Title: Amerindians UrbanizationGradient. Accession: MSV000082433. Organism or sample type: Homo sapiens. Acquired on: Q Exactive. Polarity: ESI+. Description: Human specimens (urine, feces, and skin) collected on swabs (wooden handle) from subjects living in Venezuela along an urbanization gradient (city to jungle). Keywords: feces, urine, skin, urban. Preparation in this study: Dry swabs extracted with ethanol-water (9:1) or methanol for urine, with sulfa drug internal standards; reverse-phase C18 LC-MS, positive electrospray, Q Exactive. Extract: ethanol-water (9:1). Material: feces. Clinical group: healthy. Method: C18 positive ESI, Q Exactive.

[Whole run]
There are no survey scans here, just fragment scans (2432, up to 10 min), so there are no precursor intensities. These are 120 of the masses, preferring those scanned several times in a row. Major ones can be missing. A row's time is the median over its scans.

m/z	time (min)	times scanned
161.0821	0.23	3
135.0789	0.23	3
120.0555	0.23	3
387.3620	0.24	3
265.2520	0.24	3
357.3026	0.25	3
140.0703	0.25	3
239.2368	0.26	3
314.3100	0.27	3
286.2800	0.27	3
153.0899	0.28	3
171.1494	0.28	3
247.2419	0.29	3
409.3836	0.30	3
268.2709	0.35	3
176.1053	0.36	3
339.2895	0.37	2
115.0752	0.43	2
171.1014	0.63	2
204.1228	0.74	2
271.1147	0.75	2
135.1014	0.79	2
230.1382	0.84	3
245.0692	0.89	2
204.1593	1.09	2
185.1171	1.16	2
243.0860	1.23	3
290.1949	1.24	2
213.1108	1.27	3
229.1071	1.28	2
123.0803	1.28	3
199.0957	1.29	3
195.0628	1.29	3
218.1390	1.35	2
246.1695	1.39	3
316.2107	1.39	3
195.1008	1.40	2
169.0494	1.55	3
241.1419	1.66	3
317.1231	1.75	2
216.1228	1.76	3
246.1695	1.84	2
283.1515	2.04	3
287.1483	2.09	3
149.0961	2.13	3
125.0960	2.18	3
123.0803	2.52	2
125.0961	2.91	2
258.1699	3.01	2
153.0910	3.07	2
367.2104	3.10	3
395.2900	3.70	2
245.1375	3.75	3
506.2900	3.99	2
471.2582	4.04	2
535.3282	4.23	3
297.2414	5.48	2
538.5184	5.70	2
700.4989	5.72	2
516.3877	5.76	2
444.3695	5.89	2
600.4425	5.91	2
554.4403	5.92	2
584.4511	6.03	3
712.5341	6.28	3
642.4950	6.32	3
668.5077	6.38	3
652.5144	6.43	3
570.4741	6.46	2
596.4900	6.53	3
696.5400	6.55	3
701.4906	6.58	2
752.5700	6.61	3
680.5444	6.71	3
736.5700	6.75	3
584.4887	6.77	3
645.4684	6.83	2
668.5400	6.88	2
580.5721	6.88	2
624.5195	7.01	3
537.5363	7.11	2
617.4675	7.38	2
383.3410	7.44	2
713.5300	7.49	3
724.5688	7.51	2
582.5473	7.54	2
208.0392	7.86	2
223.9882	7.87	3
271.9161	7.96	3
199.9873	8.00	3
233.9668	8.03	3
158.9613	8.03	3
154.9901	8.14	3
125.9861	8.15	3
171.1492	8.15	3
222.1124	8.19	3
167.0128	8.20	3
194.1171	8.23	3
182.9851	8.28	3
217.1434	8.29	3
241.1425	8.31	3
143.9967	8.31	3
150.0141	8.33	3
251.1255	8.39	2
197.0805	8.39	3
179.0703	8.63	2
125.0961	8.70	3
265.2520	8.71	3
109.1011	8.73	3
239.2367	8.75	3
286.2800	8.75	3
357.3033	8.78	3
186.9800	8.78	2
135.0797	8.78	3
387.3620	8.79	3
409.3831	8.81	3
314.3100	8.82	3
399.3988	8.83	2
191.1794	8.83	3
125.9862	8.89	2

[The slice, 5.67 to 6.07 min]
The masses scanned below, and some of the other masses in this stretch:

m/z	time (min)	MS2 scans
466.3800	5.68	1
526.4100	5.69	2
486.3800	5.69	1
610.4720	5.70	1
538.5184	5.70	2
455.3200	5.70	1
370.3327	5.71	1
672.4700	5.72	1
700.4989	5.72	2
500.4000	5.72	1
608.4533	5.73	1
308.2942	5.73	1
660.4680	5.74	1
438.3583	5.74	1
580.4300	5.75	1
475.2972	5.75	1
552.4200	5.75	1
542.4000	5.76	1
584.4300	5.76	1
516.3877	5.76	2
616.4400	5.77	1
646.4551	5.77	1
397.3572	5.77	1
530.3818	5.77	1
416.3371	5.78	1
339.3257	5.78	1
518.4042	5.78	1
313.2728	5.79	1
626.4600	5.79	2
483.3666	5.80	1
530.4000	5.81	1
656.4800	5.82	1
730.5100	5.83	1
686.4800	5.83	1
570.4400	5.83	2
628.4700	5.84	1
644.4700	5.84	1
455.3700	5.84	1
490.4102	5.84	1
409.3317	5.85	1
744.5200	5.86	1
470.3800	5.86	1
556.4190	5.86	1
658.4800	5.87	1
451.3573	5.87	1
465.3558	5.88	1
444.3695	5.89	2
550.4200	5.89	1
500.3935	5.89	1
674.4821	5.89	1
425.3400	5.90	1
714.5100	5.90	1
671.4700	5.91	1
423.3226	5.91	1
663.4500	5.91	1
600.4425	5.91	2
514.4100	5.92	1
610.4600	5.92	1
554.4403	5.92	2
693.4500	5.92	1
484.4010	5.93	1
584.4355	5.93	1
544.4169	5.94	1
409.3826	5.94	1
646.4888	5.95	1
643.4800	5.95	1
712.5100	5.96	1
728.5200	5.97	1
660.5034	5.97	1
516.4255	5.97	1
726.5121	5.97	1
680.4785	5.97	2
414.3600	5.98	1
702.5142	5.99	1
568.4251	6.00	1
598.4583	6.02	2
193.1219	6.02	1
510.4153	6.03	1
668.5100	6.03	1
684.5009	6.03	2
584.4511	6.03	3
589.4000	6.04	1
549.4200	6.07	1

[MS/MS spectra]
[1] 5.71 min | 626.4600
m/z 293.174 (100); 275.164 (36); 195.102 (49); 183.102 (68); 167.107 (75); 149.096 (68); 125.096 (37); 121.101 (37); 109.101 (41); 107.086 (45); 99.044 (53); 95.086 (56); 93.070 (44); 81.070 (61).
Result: Best ion formula, uncertain: C35H64NO8+.
Fragment ions: 81.070: C6H9+; 93.070: C7H9+; 95.086: C7H11+; 99.044: C5H7O2+; 107.086: C8H11+; 109.101: C8H13+; 167.107: C10H15O2+; 183.102: C10H15O3+; 195.102: C11H15O3+; 275.164: C17H23O3+; 293.174: C17H25O4+

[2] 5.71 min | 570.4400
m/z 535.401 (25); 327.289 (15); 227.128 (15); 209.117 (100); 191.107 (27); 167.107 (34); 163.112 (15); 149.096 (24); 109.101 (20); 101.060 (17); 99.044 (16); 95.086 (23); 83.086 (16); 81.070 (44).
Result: Mass differences fit H2O + NH3 to 535.401. Small ions: 109.101 C8H13+, 95.086 C7H11+, 83.086 C6H11+, 81.070 C6H9+. No formula scored well. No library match.

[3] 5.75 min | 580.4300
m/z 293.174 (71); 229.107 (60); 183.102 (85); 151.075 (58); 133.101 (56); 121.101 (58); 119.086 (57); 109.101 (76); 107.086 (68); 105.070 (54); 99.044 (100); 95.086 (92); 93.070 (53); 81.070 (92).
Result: Small ions: 119.086 C9H11+, 109.101 C8H13+, 107.086 C8H11+, 105.070 C8H9+, 95.086 C7H11+, 93.070 C7H9+, 81.070 C6H9+. Tentative formulas, best first: C30H63NO7P+, score 0.12. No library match.

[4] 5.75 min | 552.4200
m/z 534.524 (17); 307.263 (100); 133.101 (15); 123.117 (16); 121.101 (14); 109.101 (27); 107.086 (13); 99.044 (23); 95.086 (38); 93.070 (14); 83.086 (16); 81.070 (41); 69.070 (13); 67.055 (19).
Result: Small ions: 123.117 C9H15+, 109.101 C8H13+, 107.086 C8H11+, 95.086 C7H11+, 93.070 C7H9+, 83.086 C6H11+, 81.070 C6H9+, 69.070 C5H9+, 67.055 C5H7+. Tentative formulas, best first: C32H59NO4P+, score 0.15. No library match.

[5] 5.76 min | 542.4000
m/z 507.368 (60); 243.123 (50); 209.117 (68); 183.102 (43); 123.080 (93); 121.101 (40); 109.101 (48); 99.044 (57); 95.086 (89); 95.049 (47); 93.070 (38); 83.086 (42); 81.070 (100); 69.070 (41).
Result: Small ions: 109.101 C8H13+, 95.086 C7H11+, 93.070 C7H9+, 83.086 C6H11+, 81.070 C6H9+, 69.070 C5H9+. No formula scored well. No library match.

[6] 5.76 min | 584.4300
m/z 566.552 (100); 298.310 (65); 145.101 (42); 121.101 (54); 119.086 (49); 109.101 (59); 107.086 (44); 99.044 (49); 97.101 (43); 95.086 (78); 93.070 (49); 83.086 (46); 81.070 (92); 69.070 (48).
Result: Small ions: 145.101 C11H13+, 119.086 C9H11+, 109.101 C8H13+, 107.086 C8H11+, 97.101 C7H13+, 95.086 C7H11+, 93.070 C7H9+, 83.086 C6H11+, 81.070 C6H9+, 69.070 C5H9+. No formula scored well. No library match.

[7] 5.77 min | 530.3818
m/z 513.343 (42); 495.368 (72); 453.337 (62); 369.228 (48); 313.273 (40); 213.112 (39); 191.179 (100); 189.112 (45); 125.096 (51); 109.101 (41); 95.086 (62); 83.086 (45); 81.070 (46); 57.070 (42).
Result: Best ion formula, uncertain: C32H52NO5+.
Fragment ions: 57.070: C4H9+; 81.070: C6H9+; 83.086: C6H11+; 95.086: C7H11+; 109.101: C8H13+; 189.112: C9H17O4+; 191.179: C14H23+; 213.112: C11H17O4+; 313.273: C19H37O3+; 369.228: C23H31NO3+•; 453.337: C30H45O3+ loss of C2H7NO2; 495.368: C32H49NO3+•

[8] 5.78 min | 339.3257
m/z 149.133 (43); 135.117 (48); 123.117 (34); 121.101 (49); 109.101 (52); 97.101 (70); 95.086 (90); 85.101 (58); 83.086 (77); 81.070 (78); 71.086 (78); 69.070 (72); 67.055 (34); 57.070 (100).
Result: C22H43O2+; most likely C22H44O3 as [M+H-H2O]+. No structure assigned. Likely class: Fatty Acyls.
Fragment ions: 57.070: C4H9+; 67.055: C5H7+; 69.070: C5H9+; 71.086: C5H11+; 81.070: C6H9+; 83.086: C6H11+; 85.101: C6H13+; 95.086: C7H11+; 97.101: C7H13+; 109.101: C8H13+; 123.117: C9H15+; 149.133: C11H17+

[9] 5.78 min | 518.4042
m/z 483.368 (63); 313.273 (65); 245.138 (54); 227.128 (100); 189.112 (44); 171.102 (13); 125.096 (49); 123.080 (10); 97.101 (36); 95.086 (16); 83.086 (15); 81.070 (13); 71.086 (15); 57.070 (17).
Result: Best ion formula, uncertain: C28H56NO7+.
Fragment ions: 57.070: C4H9+; 71.086: C5H11+; 81.070: C6H9+; 83.086: C6H11+; 95.086: C7H11+; 97.101: C7H13+; 171.102: C9H15O3+; 189.112: C9H17O4+; 227.128: C12H19O4+; 245.138: C12H21O5+; 313.273: C19H37O3+; 483.368: C28H51O6+ loss of H2O + NH3

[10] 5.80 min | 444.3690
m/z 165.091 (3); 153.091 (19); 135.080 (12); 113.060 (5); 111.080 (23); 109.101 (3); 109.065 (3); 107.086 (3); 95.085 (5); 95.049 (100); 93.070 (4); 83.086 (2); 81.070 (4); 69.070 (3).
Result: Best ion formula, uncertain: C25H50NO5+.
Fragment ions: 81.070: C6H9+; 93.070: C7H9+; 95.049: C6H7O+; 95.085: C7H11+; 111.080: C7H11O+; 113.060: C6H9O2+; 153.091: C9H13O2+

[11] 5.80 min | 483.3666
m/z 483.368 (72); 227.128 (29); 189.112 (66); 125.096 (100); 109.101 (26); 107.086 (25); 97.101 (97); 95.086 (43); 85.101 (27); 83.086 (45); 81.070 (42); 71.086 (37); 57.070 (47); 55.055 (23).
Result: Best ion formula, uncertain: C28H51O6+. Possibly formed in the source.
Fragment ions: 55.055: C4H7+; 57.070: C4H9+; 71.086: C5H11+; 81.070: C6H9+; 83.086: C6H11+; 85.101: C6H13+; 95.086: C7H11+; 97.101: C7H13+; 107.086: C8H11+; 109.101: C8H13+; 189.112: C9H17O4+; 227.128: C12H19O4+; 483.368: C28H51O6+ (precursor)

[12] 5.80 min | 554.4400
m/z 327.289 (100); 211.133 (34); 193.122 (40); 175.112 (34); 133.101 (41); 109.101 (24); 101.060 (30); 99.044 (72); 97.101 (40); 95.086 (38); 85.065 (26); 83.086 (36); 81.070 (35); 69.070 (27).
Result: C32H60NO6+; most likely C32H56O6 as [M+NH4]+. No structure assigned. This scan alone may not settle the call.
Fragment ions: 69.070: C5H9+; 81.070: C6H9+; 83.086: C6H11+; 85.065: C5H9O+; 95.086: C7H11+; 97.101: C7H13+; 99.044: C5H7O2+; 101.060: C5H9O2+; 109.101: C8H13+; 175.112: C12H15O+; 193.122: C12H17O2+; 211.133: C12H19O3+; 327.289: C20H39O3+

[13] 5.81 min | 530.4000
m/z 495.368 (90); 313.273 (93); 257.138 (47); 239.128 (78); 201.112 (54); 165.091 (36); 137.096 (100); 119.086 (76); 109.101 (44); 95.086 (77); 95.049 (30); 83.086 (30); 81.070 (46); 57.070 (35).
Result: Best ion formula, uncertain: C29H56NO7+.
Fragment ions: 57.070: C4H9+; 81.070: C6H9+; 83.086: C6H11+; 95.049: C6H7O+; 95.086: C7H11+; 109.101: C8H13+; 119.086: C9H11+; 137.096: C9H13O+; 165.091: C10H13O2+; 201.112: C10H17O4+; 239.128: C13H19O4+; 257.138: C13H21O5+; 313.273: C19H37O3+; 495.368: C29H51O6+ loss of H2O + NH3

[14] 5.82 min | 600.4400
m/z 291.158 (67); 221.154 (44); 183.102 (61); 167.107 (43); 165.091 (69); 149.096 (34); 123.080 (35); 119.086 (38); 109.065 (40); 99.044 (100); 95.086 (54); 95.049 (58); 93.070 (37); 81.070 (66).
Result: Small ions: 119.086 C9H11+, 95.086 C7H11+, 93.070 C7H9+, 81.070 C6H9+. Tentative formulas, best first: C33H63NO6P+, score 0.18. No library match.

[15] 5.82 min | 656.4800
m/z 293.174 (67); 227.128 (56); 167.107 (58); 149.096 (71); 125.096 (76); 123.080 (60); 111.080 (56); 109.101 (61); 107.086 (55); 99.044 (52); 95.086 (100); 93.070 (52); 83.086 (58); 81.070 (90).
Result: Small ions: 109.101 C8H13+, 107.086 C8H11+, 95.086 C7H11+, 93.070 C7H9+, 83.086 C6H11+, 81.070 C6H9+. Tentative formulas, best first: C40H67NO4P+, score 0.12. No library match.

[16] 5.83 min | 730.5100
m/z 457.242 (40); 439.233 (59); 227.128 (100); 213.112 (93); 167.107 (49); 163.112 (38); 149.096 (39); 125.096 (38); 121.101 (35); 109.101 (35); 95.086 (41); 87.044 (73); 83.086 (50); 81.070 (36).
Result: Best ion formula, uncertain: C39H72NO11+.
Fragment ions: 81.070: C6H9+; 83.086: C6H11+; 87.044: C4H7O2+; 95.086: C7H11+; 109.101: C8H13+; 163.112: C11H15O+; 167.107: C10H15O2+; 213.112: C11H17O4+; 227.128: C12H19O4+; 457.242: C23H37O9+

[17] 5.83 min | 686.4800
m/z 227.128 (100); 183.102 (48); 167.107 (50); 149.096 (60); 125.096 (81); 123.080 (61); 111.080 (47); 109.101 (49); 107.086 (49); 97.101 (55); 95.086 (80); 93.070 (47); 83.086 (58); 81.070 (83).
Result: Best ion formula, uncertain: C37H68NO10+.
Fragment ions: 81.070: C6H9+; 83.086: C6H11+; 93.070: C7H9+; 95.086: C7H11+; 97.101: C7H13+; 107.086: C8H11+; 109.101: C8H13+; 111.080: C7H11O+; 167.107: C10H15O2+; 183.102: C10H15O3+; 227.128: C12H19O4+

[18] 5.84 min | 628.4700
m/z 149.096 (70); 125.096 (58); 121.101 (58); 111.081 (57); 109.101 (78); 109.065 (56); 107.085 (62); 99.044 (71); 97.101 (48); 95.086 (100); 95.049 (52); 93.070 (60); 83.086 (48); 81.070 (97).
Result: Best ion formula, uncertain: C35H67NO6P+. This ion alone may not settle the call.
Fragment ions: 81.070: C6H9+; 83.086: C6H11+; 93.070: C7H9+; 95.049: C6H7O+; 95.086: C7H11+; 97.101: C7H13+; 99.044: C5H7O2+; 107.085: C8H11+; 109.065: C7H9O+; 109.101: C8H13+; 111.081: C7H11O+

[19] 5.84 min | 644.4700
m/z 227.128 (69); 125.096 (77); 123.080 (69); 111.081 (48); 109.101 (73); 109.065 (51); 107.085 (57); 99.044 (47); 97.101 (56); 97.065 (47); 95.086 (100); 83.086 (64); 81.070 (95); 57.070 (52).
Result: Best ion formula, uncertain: C35H66NO9+. This scan alone may not settle the call.
Fragment ions: 57.070: C4H9+; 81.070: C6H9+; 83.086: C6H11+; 95.086: C7H11+; 97.065: C6H9O+; 97.101: C7H13+; 99.044: C5H7O2+; 107.085: C8H11+; 109.065: C7H9O+; 109.101: C8H13+; 111.081: C7H11O+; 227.128: C12H19O4+

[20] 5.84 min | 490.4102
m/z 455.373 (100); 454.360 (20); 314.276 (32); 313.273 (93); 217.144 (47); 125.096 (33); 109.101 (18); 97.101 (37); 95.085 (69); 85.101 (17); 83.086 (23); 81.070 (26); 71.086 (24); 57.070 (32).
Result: Best ion formula, uncertain: C27H56NO6+.
Fragment ions: 57.070: C4H9+; 71.086: C5H11+; 81.070: C6H9+; 83.086: C6H11+; 85.101: C6H13+; 95.085: C7H11+; 97.101: C7H13+; 109.101: C8H13+; 217.144: C11H21O4+; 313.273: C19H37O3+; 455.373: C27H51O5+ loss of H2O + NH3

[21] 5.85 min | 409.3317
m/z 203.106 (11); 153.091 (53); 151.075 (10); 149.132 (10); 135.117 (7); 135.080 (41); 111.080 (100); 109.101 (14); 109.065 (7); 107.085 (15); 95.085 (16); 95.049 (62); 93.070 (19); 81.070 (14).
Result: C25H45O4+; most likely C25H44O4 as [M+H]+. No structure assigned.
Fragment ions: 81.070: C6H9+; 93.070: C7H9+; 95.049: C6H7O+; 95.085: C7H11+; 107.085: C8H11+; 109.065: C7H9O+; 109.101: C8H13+; 111.080: C7H11O+; 149.132: C11H17+; 151.075: C9H11O2+; 153.091: C9H13O2+; 203.106: C13H15O2+

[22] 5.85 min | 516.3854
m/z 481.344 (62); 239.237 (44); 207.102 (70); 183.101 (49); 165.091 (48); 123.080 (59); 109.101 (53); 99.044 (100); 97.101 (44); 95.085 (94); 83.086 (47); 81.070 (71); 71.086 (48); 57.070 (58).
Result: C28H54NO7+; most likely C28H50O7 as [M+NH4]+. No structure assigned.
Fragment ions: 57.070: C4H9+; 71.086: C5H11+; 81.070: C6H9+; 83.086: C6H11+; 95.085: C7H11+; 97.101: C7H13+; 99.044: C5H7O2+; 109.101: C8H13+; 165.091: C10H13O2+; 183.101: C10H15O3+; 207.102: C12H15O3+; 239.237: C16H31O+

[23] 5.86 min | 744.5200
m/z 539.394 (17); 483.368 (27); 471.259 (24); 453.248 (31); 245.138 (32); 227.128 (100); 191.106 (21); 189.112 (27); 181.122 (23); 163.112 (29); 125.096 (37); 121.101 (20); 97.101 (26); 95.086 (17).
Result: Best ion formula, uncertain: C40H74NO11+.
Fragment ions: 95.086: C7H11+; 97.101: C7H13+; 163.112: C11H15O+; 181.122: C11H17O2+; 189.112: C9H17O4+; 191.106: C12H15O2+; 227.128: C12H19O4+; 245.138: C12H21O5+; 471.259: C24H39O9+; 483.368: C28H51O6+; 539.394: C31H55O7+

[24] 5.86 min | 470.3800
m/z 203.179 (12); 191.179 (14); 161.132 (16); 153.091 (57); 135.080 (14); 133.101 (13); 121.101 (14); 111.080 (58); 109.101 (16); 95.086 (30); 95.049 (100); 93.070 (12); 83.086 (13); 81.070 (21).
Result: Best ion formula, uncertain: C27H52NO5+. This ion alone may not settle the call.
Fragment ions: 81.070: C6H9+; 83.086: C6H11+; 93.070: C7H9+; 95.049: C6H7O+; 95.086: C7H11+; 109.101: C8H13+; 111.080: C7H11O+; 153.091: C9H13O2+; 161.132: C12H17+; 191.179: C14H23+; 203.179: C15H23+

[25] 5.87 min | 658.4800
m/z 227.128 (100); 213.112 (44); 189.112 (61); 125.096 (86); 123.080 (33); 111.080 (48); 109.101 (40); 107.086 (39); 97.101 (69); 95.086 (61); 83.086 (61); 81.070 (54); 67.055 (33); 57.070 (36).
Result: Tentative formulas, best first: C36H69NO7P+, score 0.53. The first would be C36H68NO7P as [M+H]+. If C36H69NO7P+: assigned product ions: 227.128 C12H19O4+, 213.112 C11H17O4+, 189.112 C9H17O4+, 111.080 C7H11O+, 109.101 C8H13+, 107.086 C8H11+, 97.101 C7H13+, 95.086 C7H11+, 83.086 C6H11+, 81.070 C6H9+, 67.055 C5H7+, 57.070 C4H9+. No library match.

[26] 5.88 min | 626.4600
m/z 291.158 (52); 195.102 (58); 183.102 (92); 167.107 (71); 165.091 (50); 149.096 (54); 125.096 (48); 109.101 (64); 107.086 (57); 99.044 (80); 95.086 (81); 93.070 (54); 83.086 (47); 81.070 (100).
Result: Best ion formula, uncertain: C35H64NO8+.
Fragment ions: 81.070: C6H9+; 83.086: C6H11+; 93.070: C7H9+; 95.086: C7H11+; 99.044: C5H7O2+; 107.086: C8H11+; 109.101: C8H13+; 165.091: C10H13O2+; 167.107: C10H15O2+; 183.102: C10H15O3+; 195.102: C11H15O3+; 291.158: C17H23O4+

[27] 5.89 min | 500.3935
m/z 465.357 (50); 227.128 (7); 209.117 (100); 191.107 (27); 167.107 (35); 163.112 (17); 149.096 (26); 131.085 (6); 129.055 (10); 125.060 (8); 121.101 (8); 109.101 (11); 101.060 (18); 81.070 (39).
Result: C28H54NO6+; most likely C28H50O6 as [M+NH4]+. No structure assigned. This scan alone may not settle the call.
Fragment ions: 81.070: C6H9+; 101.060: C5H9O2+; 109.101: C8H13+; 125.060: C7H9O2+; 129.055: C6H9O3+; 131.085: C10H11+; 163.112: C11H15O+; 167.107: C10H15O2+; 191.107: C12H15O2+; 209.117: C12H17O3+; 227.128: C12H19O4+; 465.357: C28H49O5+ loss of H2O + NH3

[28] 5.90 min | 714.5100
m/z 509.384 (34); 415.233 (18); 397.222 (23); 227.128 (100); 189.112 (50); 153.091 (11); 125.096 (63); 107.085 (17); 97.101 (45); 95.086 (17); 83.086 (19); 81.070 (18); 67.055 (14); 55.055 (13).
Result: Best ion formula, uncertain: C39H72NO10+.
Fragment ions: 55.055: C4H7+; 67.055: C5H7+; 81.070: C6H9+; 83.086: C6H11+; 95.086: C7H11+; 97.101: C7H13+; 107.085: C8H11+; 153.091: C9H13O2+; 189.112: C9H17O4+; 227.128: C12H19O4+; 397.222: C21H33O7+; 415.233: C21H35O8+; 509.384: C30H53O6+

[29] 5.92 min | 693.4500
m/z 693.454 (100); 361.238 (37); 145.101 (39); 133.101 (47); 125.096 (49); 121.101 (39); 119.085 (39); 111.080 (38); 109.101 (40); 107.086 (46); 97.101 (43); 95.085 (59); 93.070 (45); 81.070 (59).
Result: Best ion formula, uncertain: C37H66NaO10+.
Fragment ions: 81.070: C6H9+; 93.070: C7H9+; 95.085: C7H11+; 97.101: C7H13+; 107.086: C8H11+; 109.101: C8H13+; 111.080: C7H11O+; 119.085: C9H11+; 145.101: C11H13+; 361.238: C22H33O4+; 693.454: C37H66NaO10+ (precursor)

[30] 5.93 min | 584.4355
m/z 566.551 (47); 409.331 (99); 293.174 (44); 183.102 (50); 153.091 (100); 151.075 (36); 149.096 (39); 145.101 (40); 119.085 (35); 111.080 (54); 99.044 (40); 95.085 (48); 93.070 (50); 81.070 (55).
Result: Small ions: 145.101 C11H13+, 119.085 C9H11+, 95.085 C7H11+, 93.070 C7H9+, 81.070 C6H9+. No formula scored well. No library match.

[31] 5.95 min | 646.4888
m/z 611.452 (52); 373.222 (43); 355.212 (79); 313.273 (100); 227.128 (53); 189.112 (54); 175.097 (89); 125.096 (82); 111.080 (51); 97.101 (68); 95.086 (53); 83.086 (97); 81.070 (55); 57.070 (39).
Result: Best ion formula, uncertain: C35H68NO9+.
Fragment ions: 57.070: C4H9+; 81.070: C6H9+; 83.086: C6H11+; 95.086: C7H11+; 97.101: C7H13+; 111.080: C7H11O+; 175.097: C8H15O4+; 189.112: C9H17O4+; 227.128: C12H19O4+; 313.273: C19H37O3+; 355.212: C19H31O6+; 373.222: C19H33O7+; 611.452: C35H63O8+ loss of H2O + NH3

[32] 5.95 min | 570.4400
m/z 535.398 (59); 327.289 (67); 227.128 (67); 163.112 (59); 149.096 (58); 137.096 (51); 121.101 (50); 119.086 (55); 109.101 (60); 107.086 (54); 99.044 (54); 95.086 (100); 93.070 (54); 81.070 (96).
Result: Small ions: 119.086 C9H11+, 109.101 C8H13+, 107.086 C8H11+, 95.086 C7H11+, 93.070 C7H9+, 81.070 C6H9+. No formula scored well. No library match.

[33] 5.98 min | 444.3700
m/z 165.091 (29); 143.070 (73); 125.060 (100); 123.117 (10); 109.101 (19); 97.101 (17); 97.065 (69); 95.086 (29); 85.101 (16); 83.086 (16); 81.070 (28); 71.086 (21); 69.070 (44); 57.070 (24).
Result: C25H50NO5+; most likely C25H46O5 as [M+NH4]+. No structure assigned.
Fragment ions: 57.070: C4H9+; 69.070: C5H9+; 71.086: C5H11+; 81.070: C6H9+; 83.086: C6H11+; 85.101: C6H13+; 95.086: C7H11+; 97.065: C6H9O+; 97.101: C7H13+; 109.101: C8H13+; 123.117: C9H15+; 125.060: C7H9O2+; 143.070: C7H11O3+; 165.091: C10H13O2+

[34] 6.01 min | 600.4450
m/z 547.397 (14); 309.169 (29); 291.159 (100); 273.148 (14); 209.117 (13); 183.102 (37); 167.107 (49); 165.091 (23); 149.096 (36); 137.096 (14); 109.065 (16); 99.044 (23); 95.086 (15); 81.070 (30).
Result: C33H62NO8+; most likely C33H58O8 as [M+NH4]+. No structure assigned. This scan alone may not settle the call.
Fragment ions: 81.070: C6H9+; 95.086: C7H11+; 99.044: C5H7O2+; 109.065: C7H9O+; 137.096: C9H13O+; 165.091: C10H13O2+; 167.107: C10H15O2+; 183.102: C10H15O3+; 209.117: C12H17O3+; 273.148: C17H21O3+; 291.159: C17H23O4+; 309.169: C17H25O5+; 547.397: C33H55O6+ loss of 2 H2O + NH3

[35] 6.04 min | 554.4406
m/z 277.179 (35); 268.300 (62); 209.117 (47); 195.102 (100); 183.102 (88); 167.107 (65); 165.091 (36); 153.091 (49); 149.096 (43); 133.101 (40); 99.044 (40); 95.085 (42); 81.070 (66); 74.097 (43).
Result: Best ion formula, uncertain: C32H60NO6+. This ion alone may not settle the call.
Fragment ions: 74.097: C4H12N+; 81.070: C6H9+; 95.085: C7H11+; 99.044: C5H7O2+; 153.091: C9H13O2+; 165.091: C10H13O2+; 167.107: C10H15O2+; 183.102: C10H15O3+; 195.102: C11H15O3+; 209.117: C12H17O3+; 268.300: C18H38N+; 277.179: C17H25O3+

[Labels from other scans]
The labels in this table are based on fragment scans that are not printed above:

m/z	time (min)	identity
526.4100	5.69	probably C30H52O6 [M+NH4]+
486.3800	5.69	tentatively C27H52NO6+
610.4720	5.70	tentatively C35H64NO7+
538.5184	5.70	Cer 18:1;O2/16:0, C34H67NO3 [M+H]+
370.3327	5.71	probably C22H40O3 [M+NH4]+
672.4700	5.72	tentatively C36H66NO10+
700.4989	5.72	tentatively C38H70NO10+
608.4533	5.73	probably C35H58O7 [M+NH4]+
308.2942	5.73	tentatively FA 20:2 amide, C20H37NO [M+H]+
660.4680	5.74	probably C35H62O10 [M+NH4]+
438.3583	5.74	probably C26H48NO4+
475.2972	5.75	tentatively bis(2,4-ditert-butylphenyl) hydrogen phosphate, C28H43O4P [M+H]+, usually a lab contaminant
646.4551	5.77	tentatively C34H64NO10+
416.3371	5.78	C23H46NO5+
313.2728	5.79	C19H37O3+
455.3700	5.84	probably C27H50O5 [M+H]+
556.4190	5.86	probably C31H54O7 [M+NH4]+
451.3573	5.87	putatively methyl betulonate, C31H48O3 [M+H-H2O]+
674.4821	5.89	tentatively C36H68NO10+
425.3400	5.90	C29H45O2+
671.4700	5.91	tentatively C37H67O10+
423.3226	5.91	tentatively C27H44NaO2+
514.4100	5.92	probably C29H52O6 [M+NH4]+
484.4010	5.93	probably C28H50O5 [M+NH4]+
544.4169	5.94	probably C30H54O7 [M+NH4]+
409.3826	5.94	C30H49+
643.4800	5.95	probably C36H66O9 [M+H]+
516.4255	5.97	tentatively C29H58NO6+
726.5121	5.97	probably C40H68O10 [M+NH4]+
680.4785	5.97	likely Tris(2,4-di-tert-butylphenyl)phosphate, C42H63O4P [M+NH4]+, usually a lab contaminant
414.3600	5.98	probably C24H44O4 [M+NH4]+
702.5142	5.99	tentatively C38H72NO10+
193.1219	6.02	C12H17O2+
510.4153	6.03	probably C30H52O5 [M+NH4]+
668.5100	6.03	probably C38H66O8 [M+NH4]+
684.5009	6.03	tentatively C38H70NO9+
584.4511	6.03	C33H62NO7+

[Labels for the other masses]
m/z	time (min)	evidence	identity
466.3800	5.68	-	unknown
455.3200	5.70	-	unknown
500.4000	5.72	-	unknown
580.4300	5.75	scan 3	unknown
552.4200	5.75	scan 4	unknown
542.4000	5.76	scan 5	unknown
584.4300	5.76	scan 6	unknown
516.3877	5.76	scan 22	probably C28H50O7 [M+NH4]+
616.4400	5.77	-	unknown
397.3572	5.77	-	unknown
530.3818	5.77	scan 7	tentatively C32H52NO5+
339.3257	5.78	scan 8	probably C22H44O3 [M+H-H2O]+
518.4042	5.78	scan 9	tentatively C28H56NO7+
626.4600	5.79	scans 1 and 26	tentatively C35H64NO8+
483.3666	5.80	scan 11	tentatively C28H51O6+
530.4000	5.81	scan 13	tentatively C29H56NO7+
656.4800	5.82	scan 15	unknown
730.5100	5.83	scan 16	tentatively C39H72NO11+
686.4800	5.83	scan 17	tentatively C37H68NO10+
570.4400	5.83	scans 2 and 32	unknown
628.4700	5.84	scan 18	tentatively C35H67NO6P+
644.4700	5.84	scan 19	tentatively C35H66NO9+
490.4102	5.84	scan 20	tentatively C27H56NO6+
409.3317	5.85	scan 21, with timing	probably [M+H-H2O]+ of the molecule that gives 444.3695 (C25H46O5)
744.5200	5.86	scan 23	tentatively C40H74NO11+
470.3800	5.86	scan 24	tentatively C27H52NO5+
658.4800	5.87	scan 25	unknown
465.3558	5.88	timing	probably [M+H-H2O]+ of the molecule that gives 500.3935 (C28H50O6)
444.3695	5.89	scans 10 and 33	probably C25H46O5 [M+NH4]+
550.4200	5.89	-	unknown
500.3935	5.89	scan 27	probably C28H50O6 [M+NH4]+
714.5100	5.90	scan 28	tentatively C39H72NO10+
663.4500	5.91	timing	probably [M+H]+ of the molecule that gives 680.4785 (likely Tris(2,4-di-tert-butylphenyl)phosphate), usually a lab contaminant
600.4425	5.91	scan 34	probably C33H58O8 [M+NH4]+
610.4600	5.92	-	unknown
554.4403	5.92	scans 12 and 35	probably C32H56O6 [M+NH4]+
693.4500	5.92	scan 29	tentatively C37H66NaO10+
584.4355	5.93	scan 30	unknown
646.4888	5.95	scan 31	tentatively C35H68NO9+
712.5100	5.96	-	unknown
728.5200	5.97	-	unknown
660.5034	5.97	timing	probably [M+NH4]+ of the molecule that gives 643.4800 (C36H66O9)
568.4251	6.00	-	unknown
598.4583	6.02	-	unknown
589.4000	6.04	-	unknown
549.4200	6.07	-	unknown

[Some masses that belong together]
- At 5.89 min, 2 masses probably come from one molecule, C25H46O5: 444.3695 [M+NH4]+ and 409.3317 [M+H-H2O]+.
- At 5.89 min, 2 masses probably come from one molecule, C28H50O6: 500.3935 [M+NH4]+ and 465.3558 [M+H-H2O]+.
- At 5.95 min, 2 masses probably come from one molecule, C36H66O9: 643.4800 [M+H]+ and 660.5034 [M+NH4]+.
- At 5.97 min, 2 masses probably come from one molecule, likely Tris(2,4-di-tert-butylphenyl)phosphate (C42H63O4P), usually a lab contaminant: 680.4785 [M+NH4]+ and 663.4500 [M+H]+.